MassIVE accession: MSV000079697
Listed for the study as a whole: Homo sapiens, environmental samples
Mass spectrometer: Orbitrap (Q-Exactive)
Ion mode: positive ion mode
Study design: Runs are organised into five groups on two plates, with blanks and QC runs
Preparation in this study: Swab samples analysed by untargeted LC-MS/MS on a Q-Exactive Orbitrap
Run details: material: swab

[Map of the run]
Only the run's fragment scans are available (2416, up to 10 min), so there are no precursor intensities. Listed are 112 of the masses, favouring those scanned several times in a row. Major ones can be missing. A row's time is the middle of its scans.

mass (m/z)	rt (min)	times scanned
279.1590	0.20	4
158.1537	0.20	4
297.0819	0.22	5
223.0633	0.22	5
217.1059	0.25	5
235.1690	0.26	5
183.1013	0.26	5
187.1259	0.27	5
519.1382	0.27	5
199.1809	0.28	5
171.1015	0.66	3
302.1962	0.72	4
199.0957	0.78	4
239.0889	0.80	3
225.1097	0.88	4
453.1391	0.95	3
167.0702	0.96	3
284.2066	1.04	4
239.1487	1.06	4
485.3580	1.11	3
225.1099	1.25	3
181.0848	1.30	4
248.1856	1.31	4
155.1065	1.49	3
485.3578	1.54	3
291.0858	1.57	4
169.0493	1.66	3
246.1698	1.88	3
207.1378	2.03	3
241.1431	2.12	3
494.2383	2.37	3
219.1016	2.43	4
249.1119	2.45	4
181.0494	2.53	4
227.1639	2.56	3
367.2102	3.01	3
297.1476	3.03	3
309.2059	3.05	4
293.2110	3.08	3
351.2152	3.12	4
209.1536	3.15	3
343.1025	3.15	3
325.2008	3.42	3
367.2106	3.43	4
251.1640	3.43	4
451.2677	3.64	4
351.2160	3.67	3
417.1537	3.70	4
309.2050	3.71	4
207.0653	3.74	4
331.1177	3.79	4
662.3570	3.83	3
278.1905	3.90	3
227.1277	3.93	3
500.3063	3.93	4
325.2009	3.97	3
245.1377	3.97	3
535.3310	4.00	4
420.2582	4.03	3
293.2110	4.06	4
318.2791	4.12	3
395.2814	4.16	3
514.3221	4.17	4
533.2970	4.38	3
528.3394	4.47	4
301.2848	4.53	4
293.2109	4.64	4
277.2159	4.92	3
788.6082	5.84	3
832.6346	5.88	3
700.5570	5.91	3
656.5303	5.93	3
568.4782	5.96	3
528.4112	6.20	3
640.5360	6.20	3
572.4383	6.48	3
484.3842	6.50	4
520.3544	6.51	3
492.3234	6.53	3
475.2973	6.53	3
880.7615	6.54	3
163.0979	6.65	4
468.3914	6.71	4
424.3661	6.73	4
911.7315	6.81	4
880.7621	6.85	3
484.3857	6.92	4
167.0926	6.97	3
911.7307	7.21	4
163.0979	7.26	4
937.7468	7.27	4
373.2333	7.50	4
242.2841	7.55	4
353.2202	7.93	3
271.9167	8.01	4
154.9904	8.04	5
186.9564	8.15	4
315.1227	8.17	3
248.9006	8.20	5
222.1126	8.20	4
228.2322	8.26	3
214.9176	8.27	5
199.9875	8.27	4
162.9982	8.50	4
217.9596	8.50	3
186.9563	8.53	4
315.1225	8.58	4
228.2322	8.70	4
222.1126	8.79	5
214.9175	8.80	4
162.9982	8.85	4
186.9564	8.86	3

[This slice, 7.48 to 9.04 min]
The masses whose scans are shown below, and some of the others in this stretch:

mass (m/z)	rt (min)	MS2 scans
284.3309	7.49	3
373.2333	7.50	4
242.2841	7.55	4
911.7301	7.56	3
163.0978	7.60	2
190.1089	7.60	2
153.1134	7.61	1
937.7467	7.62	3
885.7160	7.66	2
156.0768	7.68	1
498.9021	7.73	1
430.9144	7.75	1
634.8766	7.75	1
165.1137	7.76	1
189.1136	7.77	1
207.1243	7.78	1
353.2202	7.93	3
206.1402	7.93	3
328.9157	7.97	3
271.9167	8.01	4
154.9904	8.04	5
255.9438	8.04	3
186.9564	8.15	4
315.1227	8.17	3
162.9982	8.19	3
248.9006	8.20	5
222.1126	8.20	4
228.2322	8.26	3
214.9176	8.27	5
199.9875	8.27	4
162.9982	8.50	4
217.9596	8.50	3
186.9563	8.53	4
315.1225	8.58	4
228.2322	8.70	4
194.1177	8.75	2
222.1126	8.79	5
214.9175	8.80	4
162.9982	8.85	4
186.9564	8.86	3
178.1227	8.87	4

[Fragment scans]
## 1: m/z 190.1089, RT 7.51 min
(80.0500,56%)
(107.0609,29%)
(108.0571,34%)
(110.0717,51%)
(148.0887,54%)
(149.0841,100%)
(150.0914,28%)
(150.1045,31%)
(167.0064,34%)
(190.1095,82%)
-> Composition C9H12N5+; not identified further. A better scan would help confirm this.

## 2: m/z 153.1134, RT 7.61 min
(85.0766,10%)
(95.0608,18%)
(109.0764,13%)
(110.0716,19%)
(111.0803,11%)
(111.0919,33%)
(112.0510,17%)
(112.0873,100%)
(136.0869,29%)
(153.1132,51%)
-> Composition C7H13N4+; not identified further. Confidence 1.00.
Peaks:
- 85.0766 = C4H9N2+
- 95.0608 = C5H7N2+
- 109.0764 = C6H9N2+
- 110.0716 = C5H8N3+
- 111.0919 = C6H11N2+
- 112.0873 = C5H10N3+
- 136.0869 = C7H10N3+
- 153.1132 = precursor

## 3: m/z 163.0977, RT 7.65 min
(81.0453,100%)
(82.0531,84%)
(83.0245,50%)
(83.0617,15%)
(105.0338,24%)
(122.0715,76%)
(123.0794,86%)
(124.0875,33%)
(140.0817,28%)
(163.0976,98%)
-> Composition C8H11N4+; not identified further. Confidence 1.00.
Peaks:
- 81.0453 = C4H5N2+
- 122.0715 = C6H8N3+
- 123.0794 = C6H9N3+•
- 124.0875 = C6H10N3+
- 163.0976 = precursor

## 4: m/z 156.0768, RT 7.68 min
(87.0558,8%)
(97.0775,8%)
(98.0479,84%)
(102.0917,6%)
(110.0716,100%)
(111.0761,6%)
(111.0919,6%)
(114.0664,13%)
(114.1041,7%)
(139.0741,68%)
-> Likely formula C6H9N3O2 ([M+H]+, ion C6H10N3O2+). Confidence 0.80.
Peaks:
- 87.0558 = C3H7N2O+
- 110.0716 = C5H8N3+
- 114.0664 = C4H8N3O+
- 139.0741 = C6H9N3O+•

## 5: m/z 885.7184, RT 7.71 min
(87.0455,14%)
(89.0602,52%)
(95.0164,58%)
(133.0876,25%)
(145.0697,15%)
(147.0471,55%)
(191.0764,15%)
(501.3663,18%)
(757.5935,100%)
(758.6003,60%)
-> Tentative composition C53H98NaO8+. Another ion of the same compound would help confirm this.

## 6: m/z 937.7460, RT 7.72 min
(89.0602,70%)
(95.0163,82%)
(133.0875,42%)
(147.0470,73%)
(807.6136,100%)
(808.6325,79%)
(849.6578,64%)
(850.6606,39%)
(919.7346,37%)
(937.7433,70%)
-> Composition C57H102NaO8+; not identified further. A better scan would help confirm this.

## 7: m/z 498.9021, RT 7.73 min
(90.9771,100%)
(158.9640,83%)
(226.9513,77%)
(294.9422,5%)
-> Likely salt cluster ion. Confidence 0.96.

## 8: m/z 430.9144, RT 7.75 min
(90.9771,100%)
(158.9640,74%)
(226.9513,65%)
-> Likely salt cluster ion. Confidence 0.84.

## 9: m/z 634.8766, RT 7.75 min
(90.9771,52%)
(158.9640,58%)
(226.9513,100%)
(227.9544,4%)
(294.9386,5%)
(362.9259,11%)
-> Likely salt cluster ion. Confidence 0.80.

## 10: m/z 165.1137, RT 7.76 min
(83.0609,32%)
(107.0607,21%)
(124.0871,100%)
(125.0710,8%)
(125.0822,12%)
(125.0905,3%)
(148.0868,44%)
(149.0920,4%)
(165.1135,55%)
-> Composition C8H13N4+; not identified further. Confidence 1.00.
Peaks:
- 83.0609 = C4H7N2+
- 107.0607 = C6H7N2+
- 124.0871 = C6H10N3+
- 125.0822 = C5H9N4+
- 148.0868 = C8H10N3+
- 165.1135 = precursor

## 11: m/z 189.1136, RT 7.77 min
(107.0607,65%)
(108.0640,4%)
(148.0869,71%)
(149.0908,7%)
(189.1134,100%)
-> Composition C10H13N4+; not identified further. Confidence 0.99.
Peaks:
- 107.0607 = C6H7N2+
- 148.0869 = C8H10N3+
- 189.1134 = precursor

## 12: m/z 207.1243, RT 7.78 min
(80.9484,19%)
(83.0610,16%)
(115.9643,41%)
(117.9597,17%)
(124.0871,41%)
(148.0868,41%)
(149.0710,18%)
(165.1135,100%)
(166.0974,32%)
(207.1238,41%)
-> Composition C10H15N4O+; not identified further. Confidence 0.95.
Peaks:
- 83.0610 = C4H7N2+
- 124.0871 = C6H10N3+
- 148.0868 = C8H10N3+
- 149.0710 = C8H9N2O+
- 165.1135 = C8H13N4+
- 166.0974 = C8H12N3O+
- 207.1238 = precursor

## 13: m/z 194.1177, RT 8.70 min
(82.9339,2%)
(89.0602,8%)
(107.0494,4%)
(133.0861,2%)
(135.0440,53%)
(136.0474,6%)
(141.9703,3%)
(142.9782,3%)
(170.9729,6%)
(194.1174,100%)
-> Composition C11H16NO2+; not identified further. Confidence 0.99.
Peaks:
- 107.0494 = C7H7O+
- 135.0440 = C8H7O2+
- 194.1174 = precursor

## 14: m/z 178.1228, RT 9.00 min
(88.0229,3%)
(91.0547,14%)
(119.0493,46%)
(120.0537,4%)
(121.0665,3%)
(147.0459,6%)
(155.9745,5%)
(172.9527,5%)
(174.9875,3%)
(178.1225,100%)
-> Composition C11H16NO+; not identified further. Confidence 1.00.
Peaks:
- 91.0547 = C7H7+
- 119.0493 = C8H7O+
- 178.1225 = precursor

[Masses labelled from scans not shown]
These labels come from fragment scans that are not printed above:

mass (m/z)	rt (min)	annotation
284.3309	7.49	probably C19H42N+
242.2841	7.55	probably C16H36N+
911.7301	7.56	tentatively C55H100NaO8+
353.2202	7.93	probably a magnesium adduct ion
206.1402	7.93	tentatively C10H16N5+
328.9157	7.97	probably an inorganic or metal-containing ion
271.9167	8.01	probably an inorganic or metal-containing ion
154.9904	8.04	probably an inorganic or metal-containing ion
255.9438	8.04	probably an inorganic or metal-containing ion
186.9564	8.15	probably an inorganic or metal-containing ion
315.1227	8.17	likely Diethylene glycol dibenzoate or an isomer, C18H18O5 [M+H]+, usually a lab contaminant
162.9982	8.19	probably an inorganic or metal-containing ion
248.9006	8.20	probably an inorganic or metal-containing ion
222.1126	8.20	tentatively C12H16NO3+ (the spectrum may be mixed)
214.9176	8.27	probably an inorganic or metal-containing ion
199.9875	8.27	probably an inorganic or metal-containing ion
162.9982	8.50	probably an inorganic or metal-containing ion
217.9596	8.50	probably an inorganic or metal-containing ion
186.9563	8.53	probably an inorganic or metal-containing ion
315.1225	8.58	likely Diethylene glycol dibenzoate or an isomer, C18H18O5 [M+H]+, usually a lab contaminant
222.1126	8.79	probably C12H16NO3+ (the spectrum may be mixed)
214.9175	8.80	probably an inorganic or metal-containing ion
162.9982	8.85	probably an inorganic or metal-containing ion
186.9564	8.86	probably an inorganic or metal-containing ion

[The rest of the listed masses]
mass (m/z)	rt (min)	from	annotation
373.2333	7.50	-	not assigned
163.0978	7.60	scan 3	C8H11N4+
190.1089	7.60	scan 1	probably C9H12N5+
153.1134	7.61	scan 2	C7H13N4+
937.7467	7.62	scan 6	probably C57H102NaO8+
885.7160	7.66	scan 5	tentatively C53H98NaO8+
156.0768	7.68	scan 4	probably C6H9N3O2 [M+H]+
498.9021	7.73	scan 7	probably a salt cluster ion
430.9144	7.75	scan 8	probably a salt cluster ion
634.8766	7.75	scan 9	probably a salt cluster ion
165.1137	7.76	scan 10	C8H13N4+
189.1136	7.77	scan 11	C10H13N4+
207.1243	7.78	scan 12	C10H15N4O+
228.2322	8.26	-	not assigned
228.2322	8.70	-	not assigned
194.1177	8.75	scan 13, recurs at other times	C11H16NO2+ (perhaps background, or a peak's tail)
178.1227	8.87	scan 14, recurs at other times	C11H16NO+ (perhaps background, or a peak's tail)